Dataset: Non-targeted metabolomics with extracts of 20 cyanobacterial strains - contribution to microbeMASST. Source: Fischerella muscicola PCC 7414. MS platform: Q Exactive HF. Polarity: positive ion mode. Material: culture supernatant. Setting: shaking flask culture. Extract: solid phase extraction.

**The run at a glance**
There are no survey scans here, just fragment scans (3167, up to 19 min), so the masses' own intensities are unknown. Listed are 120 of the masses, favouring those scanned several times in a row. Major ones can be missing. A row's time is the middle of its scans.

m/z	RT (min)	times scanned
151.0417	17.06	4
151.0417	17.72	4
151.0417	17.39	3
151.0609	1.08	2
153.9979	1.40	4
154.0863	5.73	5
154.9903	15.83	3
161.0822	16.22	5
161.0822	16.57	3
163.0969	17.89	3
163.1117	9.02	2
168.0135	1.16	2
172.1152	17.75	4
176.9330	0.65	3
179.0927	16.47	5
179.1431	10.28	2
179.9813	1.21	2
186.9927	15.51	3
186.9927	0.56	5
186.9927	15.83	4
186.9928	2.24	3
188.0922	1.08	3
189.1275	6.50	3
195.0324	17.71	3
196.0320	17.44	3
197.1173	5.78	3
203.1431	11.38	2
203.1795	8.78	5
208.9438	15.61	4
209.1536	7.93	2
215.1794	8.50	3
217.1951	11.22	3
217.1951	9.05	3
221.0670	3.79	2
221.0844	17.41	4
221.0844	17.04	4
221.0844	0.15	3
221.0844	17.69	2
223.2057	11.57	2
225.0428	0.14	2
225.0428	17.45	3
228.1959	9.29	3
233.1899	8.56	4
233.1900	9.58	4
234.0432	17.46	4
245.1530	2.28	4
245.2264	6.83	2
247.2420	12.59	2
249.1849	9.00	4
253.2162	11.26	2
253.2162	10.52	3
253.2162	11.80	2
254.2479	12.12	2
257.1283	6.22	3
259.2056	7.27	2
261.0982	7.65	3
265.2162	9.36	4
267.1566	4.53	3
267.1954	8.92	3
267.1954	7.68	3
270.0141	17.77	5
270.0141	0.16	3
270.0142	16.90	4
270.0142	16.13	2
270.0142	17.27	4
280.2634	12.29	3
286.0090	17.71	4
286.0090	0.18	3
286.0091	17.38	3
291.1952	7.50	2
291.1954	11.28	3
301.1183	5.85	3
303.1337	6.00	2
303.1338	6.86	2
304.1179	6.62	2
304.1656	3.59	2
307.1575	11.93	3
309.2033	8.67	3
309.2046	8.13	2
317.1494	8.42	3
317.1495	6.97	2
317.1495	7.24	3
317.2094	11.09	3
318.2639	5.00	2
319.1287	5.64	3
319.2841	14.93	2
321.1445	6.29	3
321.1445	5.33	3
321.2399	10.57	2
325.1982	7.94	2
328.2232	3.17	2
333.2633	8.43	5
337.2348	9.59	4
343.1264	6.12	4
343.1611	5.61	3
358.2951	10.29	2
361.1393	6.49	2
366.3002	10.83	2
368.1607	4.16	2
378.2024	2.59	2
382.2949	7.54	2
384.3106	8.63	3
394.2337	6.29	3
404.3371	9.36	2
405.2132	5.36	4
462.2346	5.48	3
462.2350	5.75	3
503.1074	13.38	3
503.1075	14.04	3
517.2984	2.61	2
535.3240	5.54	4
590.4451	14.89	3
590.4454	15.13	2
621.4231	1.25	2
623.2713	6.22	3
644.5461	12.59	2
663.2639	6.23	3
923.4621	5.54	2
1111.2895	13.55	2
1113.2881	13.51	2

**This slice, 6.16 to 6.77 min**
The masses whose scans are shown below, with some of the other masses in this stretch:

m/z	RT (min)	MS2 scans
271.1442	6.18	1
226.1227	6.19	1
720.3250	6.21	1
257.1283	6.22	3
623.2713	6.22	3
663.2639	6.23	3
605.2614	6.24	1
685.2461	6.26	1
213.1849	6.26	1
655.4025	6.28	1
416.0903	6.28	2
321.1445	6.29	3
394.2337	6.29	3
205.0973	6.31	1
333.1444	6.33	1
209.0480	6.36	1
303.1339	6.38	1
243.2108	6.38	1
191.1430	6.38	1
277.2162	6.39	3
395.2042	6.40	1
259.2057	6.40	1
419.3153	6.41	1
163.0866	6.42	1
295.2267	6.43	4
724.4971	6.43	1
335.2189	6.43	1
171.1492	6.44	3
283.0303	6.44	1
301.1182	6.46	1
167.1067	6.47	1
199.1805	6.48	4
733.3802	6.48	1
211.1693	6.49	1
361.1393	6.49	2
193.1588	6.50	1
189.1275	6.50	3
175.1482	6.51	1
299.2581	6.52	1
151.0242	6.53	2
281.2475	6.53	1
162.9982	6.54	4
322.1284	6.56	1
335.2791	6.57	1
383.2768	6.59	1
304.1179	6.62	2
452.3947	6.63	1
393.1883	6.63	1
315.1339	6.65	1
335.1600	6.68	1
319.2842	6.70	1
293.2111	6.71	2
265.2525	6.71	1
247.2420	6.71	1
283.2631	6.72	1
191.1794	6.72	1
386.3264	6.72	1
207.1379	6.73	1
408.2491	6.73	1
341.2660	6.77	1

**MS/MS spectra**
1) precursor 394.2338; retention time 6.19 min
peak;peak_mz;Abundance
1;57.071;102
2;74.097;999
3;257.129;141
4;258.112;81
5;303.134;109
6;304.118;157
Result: Low-mass fragments fit 74.097 C4H12N+. Candidate ion formulas, none certain: C20H32N3O5+, score 0.09.

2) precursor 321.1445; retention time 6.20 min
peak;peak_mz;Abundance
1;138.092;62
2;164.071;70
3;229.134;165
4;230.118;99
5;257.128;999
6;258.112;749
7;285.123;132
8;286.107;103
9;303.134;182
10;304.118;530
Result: Ion formula C16H21N2O5+; adduct and structure open.
Fragment ions: 304.118 C16H18NO5+ | 303.134 C16H19N2O4+ | 286.107 C16H16NO4+ | 285.123 C16H17N2O3+ | 258.112 C15H16NO3+ | 257.128 C15H17N2O2+ | 230.118 C14H16NO2+ | 229.134 C14H17N2O+ | 164.071 C9H10NO2+ | 138.092 C8H12NO+

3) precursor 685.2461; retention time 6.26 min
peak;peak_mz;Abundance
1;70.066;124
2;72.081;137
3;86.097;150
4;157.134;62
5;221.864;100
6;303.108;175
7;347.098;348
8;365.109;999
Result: Tentative composition C32H35F6N4O6+. Another ion of the same compound would help confirm this.
Fragment ions: 303.108 C12H14F3N4O2+ | 157.134 C8H17N2O+ | 86.097 C5H12N+ | 72.081 C4H10N+ | 70.066 C4H8N+

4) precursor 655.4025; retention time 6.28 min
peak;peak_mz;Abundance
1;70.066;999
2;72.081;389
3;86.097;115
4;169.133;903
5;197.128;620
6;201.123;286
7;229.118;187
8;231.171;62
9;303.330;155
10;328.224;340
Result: Low-mass fragments fit 86.097 C5H12N+, 72.081 C4H10N+.

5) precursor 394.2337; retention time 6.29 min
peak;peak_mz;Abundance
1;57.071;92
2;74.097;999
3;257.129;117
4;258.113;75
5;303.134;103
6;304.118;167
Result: Low-mass fragments fit 74.097 C4H12N+. Candidate ion formulas, none certain: C20H32N3O5+, score 0.08.

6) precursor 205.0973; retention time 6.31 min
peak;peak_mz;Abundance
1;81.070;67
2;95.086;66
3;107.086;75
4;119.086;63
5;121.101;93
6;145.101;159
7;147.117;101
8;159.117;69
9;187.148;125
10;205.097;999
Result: Ion formula C11H13N2O2+; adduct and structure open.

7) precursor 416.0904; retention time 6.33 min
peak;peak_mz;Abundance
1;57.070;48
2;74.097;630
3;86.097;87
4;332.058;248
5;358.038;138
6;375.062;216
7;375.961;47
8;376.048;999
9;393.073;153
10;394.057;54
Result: Low-mass fragments fit 86.097 C5H12N+, 74.097 C4H12N+.

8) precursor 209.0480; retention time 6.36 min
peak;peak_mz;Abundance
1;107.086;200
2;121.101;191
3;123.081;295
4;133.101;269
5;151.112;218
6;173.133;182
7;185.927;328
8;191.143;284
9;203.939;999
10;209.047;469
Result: Reads as inorganic or metal-containing ion. A better scan would help confirm this.

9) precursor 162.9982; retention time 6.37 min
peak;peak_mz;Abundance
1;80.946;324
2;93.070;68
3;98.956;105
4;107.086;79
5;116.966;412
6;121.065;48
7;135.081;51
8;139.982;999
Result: Reads as inorganic or metal-containing ion.

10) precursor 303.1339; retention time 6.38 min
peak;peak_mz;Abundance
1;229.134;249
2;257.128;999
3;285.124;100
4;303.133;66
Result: Ion formula C16H19N2O4+; adduct and structure open.
Fragment ions: 303.133 precursor | 285.124 C16H17N2O3+ | 257.128 C15H17N2O2+ | 229.134 C14H17N2O+

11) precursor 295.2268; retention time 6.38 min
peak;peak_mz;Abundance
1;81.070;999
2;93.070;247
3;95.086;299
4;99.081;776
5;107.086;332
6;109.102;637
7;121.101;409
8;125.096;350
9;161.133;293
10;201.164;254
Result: Ion formula C18H31O3+; adduct and structure open.
Fragment ions: 201.164 C15H21+ | 161.133 C12H17+ | 125.096 C8H13O+ | 121.101 C9H13+ | 109.102 C8H13+ | 107.086 C8H11+ | 99.081 C6H11O+ | 95.086 C7H11+ | 93.070 C7H9+ | 81.070 C6H9+

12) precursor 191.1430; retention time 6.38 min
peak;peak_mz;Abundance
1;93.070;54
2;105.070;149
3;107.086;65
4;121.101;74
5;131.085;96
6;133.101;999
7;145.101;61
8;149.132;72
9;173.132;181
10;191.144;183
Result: Ion formula C13H19O+; adduct and structure open.
Fragment ions: 191.144 precursor | 173.132 C13H17+ | 149.132 C11H17+ | 145.101 C11H13+ | 133.101 C10H13+ | 131.085 C10H11+ | 121.101 C9H13+ | 107.086 C8H11+ | 105.070 C8H9+ | 93.070 C7H9+

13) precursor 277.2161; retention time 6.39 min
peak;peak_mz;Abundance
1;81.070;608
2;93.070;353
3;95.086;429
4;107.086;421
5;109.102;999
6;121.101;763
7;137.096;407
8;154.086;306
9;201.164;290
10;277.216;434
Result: Ion formula C18H29O2+; adduct and structure open.
Fragment ions: 277.216 precursor | 201.164 C15H21+ | 137.096 C9H13O+ | 121.101 C9H13+ | 109.102 C8H13+ | 107.086 C8H11+ | 95.086 C7H11+ | 93.070 C7H9+ | 81.070 C6H9+

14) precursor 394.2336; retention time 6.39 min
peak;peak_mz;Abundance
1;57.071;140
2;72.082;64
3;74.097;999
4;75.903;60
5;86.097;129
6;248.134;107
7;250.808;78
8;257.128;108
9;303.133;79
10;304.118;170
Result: Low-mass fragments fit 86.097 C5H12N+, 74.097 C4H12N+.

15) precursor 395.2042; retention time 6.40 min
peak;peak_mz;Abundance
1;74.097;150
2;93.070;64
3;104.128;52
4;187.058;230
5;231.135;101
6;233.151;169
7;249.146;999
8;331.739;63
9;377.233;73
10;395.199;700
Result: Losses from the precursor: C6H10O4 to 249.146, C6H10O5 to 233.151. Low-mass fragments fit 93.070 C7H9+.

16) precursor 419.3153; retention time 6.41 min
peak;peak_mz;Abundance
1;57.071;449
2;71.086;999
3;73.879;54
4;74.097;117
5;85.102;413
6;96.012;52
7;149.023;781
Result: Low-mass fragments fit 149.023 C8H5O3+, 85.102 C6H13+, 71.086 C5H11+. Commonly read as 149.023 (phthalate), though other structures fit.

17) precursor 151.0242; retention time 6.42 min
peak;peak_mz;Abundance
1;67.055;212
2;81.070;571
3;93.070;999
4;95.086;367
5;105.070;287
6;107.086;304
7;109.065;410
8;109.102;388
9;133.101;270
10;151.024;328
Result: No annotation.

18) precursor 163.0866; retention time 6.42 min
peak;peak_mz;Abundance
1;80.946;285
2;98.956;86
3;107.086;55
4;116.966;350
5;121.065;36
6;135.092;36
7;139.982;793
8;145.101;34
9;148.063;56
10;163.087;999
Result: Tentative composition C9H11N2O+. Much of the strong signal is not assigned to this ion.

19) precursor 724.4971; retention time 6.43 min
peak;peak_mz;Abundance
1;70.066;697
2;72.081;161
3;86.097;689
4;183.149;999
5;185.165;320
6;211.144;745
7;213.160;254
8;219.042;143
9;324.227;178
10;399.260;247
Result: Low-mass fragments fit 86.097 C5H12N+, 72.081 C4H10N+, 70.066 C4H8N+. Commonly read as 86.097 (leucine or isoleucine immonium), 70.066 (proline immonium), though other structures fit.

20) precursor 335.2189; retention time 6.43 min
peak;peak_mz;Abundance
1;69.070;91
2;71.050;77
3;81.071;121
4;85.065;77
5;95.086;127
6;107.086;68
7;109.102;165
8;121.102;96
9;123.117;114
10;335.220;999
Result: Tentative composition C18H32NaO4+. This spectrum alone may not be enough to confirm it.
Fragment ions: 335.220 precursor | 123.117 C9H15+ | 121.102 C9H13+ | 109.102 C8H13+ | 107.086 C8H11+ | 95.086 C7H11+ | 85.065 C5H9O+ | 81.071 C6H9+ | 71.050 C4H7O+ | 69.070 C5H9+

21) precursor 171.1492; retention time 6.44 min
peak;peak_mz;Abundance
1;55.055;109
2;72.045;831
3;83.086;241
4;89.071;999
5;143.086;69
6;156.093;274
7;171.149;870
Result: Ion C9H19N2O+, likely [M+H]+ of C9H18N2O; structure open.
Fragment ions: 171.149 precursor | 89.071 C3H9N2O+ | 83.086 C6H11+ | 72.045 C3H6NO+ | 55.055 C4H7+
Chance of each structure for C9H18N2O [M+H]+: 3-Cyclohexyl-1,1-dimethylurea, CN(C)C(=O)NC1CCCCC1: 0.27 | not listed: 0.73

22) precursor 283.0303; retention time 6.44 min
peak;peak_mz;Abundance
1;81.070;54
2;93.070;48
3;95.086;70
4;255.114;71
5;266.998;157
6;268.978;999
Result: Reads as inorganic or metal-containing ion. A better scan would help confirm this.

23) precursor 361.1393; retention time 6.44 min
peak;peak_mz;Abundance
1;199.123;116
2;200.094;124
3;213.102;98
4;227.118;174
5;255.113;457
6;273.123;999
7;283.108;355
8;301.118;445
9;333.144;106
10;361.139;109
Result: Ion C18H21N2O6+, likely [M+H]+ of C18H20N2O6; structure open.
Fragment ions: 361.139 precursor | 301.118 C16H17N2O4+ | 283.108 C16H15N2O3+ | 273.123 C15H17N2O3+ | 255.113 C15H15N2O2+ | 227.118 C14H15N2O+ | 213.102 C13H13N2O+ | 200.094 C12H12N2O+• | 199.123 C13H15N2+
Chance of each structure for C18H20N2O6 [M+H]+: CC1=C(CCC(=O)O)C(=Cc2[nH]c(C=O)c(C)c2CCC(=O)O)NC1=O (in silico): 0.09 | Cc1c(-c2[nH]c(C=O)c(CCC(=O)O)c2C)[nH]c(C=O)c1CCC(=O)O (in silico): 0.03 | Cc1c(C=O)[nH]c(-c2[nH]c(C=O)c(C)c2CCC(=O)O)c1CCC(=O)O (in silico): 0.03 | not listed: 0.85

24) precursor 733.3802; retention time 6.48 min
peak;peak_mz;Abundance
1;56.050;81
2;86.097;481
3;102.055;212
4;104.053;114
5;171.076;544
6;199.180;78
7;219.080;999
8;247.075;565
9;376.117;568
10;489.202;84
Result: Formula C39H47F3N8O3 ([M+H]+), rings plus double bonds: 19. No structure assigned.
Fragment ions: 489.202 C27H24F3N6+ | 199.180 C11H23N2O+ | 171.076 C7H11N2O3+ | 102.055 C4H8NO2+ | 86.097 C5H12N+ | 56.050 C3H6N+

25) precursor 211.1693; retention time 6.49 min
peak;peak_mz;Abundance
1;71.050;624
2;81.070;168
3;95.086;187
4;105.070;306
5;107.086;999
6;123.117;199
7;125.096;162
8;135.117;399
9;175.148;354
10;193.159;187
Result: Ion C13H23O2+, likely [M+H]+ of C13H22O2; structure open.
Fragment ions: 193.159 C13H21O+ | 175.148 C13H19+ | 135.117 C10H15+ | 125.096 C8H13O+ | 123.117 C9H15+ | 107.086 C8H11+ | 105.070 C8H9+ | 95.086 C7H11+ | 81.070 C6H9+ | 71.050 C4H7O+

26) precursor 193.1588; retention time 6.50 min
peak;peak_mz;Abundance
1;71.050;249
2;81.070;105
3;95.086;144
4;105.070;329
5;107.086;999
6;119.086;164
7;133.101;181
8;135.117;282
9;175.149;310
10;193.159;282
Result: Ion formula C13H21O+; adduct and structure open.
Fragment ions: 193.159 precursor | 175.149 C13H19+ | 135.117 C10H15+ | 133.101 C10H13+ | 119.086 C9H11+ | 107.086 C8H11+ | 105.070 C8H9+ | 95.086 C7H11+ | 81.070 C6H9+ | 71.050 C4H7O+

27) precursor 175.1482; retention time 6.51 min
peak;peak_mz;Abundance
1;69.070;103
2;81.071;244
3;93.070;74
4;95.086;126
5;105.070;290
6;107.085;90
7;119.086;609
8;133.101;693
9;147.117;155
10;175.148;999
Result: Ion formula C13H19+; adduct and structure open.
Fragment ions: 175.148 precursor | 147.117 C11H15+ | 133.101 C10H13+ | 119.086 C9H11+ | 107.085 C8H11+ | 105.070 C8H9+ | 95.086 C7H11+ | 93.070 C7H9+ | 81.071 C6H9+ | 69.070 C5H9+

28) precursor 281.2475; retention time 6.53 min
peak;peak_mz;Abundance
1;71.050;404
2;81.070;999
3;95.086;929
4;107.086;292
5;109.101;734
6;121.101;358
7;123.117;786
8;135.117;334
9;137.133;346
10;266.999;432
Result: Ion formula C18H33O2+; adduct and structure open.
Fragment ions: 137.133 C10H17+ | 135.117 C10H15+ | 123.117 C9H15+ | 121.101 C9H13+ | 109.101 C8H13+ | 107.086 C8H11+ | 95.086 C7H11+ | 81.070 C6H9+ | 71.050 C4H7O+

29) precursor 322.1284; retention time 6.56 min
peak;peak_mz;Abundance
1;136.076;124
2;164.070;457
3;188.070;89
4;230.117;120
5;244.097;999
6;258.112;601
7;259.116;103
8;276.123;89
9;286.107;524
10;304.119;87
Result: Ion C16H20NO6+, likely [M+H]+ of C16H19NO6; structure open.
Fragment ions: 304.119 C16H18NO5+ | 276.123 C15H18NO4+ | 258.112 C15H16NO3+ | 244.097 C14H14NO3+ | 230.117 C14H16NO2+ | 164.070 C9H10NO2+ | 136.076 C8H10NO+

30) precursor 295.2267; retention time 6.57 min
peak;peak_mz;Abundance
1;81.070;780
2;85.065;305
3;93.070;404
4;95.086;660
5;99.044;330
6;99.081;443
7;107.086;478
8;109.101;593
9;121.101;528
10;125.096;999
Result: Ion formula C18H31O3+; adduct and structure open.
Fragment ions: 125.096 C8H13O+ | 121.101 C9H13+ | 109.101 C8H13+ | 107.086 C8H11+ | 99.081 C6H11O+ | 99.044 C5H7O2+ | 95.086 C7H11+ | 93.070 C7H9+ | 85.065 C5H9O+ | 81.070 C6H9+

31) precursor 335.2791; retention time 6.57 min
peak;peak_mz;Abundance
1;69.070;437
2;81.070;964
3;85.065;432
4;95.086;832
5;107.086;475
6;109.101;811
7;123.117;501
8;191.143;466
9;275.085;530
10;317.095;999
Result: Tentative composition C18H39O5+. This spectrum alone may not be enough to confirm it.
Fragment ions: 123.117 C9H15+ | 109.101 C8H13+ | 107.086 C8H11+ | 95.086 C7H11+ | 85.065 C5H9O+ | 81.070 C6H9+ | 69.070 C5H9+
Chance of each structure for C18H38O5 [M+H]+: 2-[2-[2-(2-decoxyethoxy)ethoxy]ethoxy]ethanol, CCCCCCCCCCOCCOCCOCCOCCO: 0.14 | not listed: 0.86

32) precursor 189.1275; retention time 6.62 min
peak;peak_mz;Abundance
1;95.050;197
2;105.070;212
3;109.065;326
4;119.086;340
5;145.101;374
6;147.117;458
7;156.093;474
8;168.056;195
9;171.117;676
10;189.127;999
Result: Ion formula C13H17O+; adduct and structure open.
Fragment ions: 189.127 precursor | 171.117 C13H15+ | 156.093 C12H12+• | 147.117 C11H15+ | 145.101 C11H13+ | 119.086 C9H11+ | 109.065 C7H9O+ | 105.070 C8H9+ | 95.050 C6H7O+

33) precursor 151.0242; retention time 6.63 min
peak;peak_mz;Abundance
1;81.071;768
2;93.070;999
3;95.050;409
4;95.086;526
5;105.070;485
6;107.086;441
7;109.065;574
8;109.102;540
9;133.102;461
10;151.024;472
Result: No confident match or formula.

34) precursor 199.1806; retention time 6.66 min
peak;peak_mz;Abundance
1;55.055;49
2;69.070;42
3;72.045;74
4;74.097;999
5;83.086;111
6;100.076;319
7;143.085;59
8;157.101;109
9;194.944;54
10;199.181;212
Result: Ion C11H23N2O+, likely [M+H]+ of C11H22N2O; structure open. Class: Organic carbonic acids and derivatives.
Fragment ions: 199.181 precursor | 100.076 C5H10NO+ | 83.086 C6H11+ | 74.097 C4H12N+ | 72.045 C3H6NO+ | 69.070 C5H9+ | 55.055 C4H7+
Chance of each structure for C11H22N2O [M+H]+: 3-cyclohexyl-1,1-diethylurea, CCN(CC)C(=O)NC1CCCCC1: 0.20 | not listed: 0.80

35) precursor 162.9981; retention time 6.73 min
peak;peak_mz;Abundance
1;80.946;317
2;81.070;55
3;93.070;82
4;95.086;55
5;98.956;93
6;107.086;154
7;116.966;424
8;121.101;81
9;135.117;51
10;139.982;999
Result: Reads as inorganic or metal-containing ion. A better scan would help confirm this.

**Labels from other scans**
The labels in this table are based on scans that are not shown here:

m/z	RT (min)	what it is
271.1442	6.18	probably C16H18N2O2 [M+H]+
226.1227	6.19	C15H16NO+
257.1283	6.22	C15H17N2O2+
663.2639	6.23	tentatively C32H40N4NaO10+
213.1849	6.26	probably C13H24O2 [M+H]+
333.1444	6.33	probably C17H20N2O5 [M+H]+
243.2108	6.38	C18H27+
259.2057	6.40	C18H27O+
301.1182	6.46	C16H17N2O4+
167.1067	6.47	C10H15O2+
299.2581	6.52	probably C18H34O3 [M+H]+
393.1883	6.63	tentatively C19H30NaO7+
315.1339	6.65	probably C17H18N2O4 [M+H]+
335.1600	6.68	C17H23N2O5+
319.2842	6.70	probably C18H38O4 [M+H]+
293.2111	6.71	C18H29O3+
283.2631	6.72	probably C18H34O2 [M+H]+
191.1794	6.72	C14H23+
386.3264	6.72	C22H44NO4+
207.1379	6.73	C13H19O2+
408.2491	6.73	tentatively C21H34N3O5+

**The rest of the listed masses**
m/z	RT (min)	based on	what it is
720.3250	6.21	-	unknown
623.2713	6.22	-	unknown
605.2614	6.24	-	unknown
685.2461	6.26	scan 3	tentatively C32H35F6N4O6+
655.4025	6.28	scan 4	unknown
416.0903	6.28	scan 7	unknown
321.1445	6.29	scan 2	C16H21N2O5+
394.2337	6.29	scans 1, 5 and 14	unknown
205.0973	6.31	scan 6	probably C11H13N2O2+
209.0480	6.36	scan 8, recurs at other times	probably an inorganic or metal-containing ion (perhaps background, or a peak's tail)
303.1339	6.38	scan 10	C16H19N2O4+
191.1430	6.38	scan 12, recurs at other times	C13H19O+ (perhaps background, or a peak's tail)
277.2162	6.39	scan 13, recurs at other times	C18H29O2+ (perhaps background, or a peak's tail)
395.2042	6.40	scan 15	unknown
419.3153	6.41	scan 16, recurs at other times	unknown (perhaps background, or a peak's tail)
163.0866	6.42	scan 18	tentatively C9H11N2O+ (the spectrum may be mixed)
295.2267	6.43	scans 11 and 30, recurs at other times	C18H31O3+ (perhaps background, or a peak's tail)
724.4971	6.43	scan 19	unknown
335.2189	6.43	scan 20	tentatively C18H32NaO4+
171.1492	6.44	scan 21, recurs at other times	probably C9H18N2O [M+H]+ (perhaps background, or a peak's tail)
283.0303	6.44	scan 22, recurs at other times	probably an inorganic or metal-containing ion (perhaps background, or a peak's tail)
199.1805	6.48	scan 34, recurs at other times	probably C11H22N2O [M+H]+ (perhaps background, or a peak's tail)
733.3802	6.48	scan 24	probably C39H47F3N8O3 [M+H]+
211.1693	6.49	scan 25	probably C13H22O2 [M+H]+
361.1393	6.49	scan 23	probably C18H20N2O6 [M+H]+
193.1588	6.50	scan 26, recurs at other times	C13H21O+ (perhaps background, or a peak's tail)
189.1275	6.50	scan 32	C13H17O+
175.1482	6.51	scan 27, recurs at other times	C13H19+ (perhaps background, or a peak's tail)
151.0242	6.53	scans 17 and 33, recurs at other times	unknown (perhaps background, or a peak's tail)
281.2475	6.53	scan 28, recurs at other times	C18H33O2+ (perhaps background, or a peak's tail)
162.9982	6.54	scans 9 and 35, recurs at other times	probably an inorganic or metal-containing ion (perhaps background, or a peak's tail)
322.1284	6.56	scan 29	probably C16H19NO6 [M+H]+
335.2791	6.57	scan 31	tentatively C18H39O5+
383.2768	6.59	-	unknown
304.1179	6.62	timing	probably [M+H-H2O]+ of the molecule that gives 322.1284 (C16H19NO6)
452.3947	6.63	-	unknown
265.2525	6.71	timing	probably [M+H-H2O]+ of the molecule that gives 283.2631 (C18H34O2)
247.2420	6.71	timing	probably [M+H-2H2O]+ of the molecule that gives 283.2631 (C18H34O2)
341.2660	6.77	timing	probably [M+Na]+ of the molecule that gives 319.2842 (C18H38O4)

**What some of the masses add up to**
- At 6.56 min, 2 masses probably come from one molecule, C16H19NO6: 322.1284 [M+H]+ and 304.1179 [M+H-H2O]+.
- At 6.70 min, 2 masses probably come from one molecule, C18H38O4: 319.2842 [M+H]+ and 341.2660 [M+Na]+.
- At 6.72 min, 3 masses probably come from one molecule, C18H34O2: 283.2631 [M+H]+, 265.2525 [M+H-H2O]+ and 247.2420 [M+H-2H2O]+.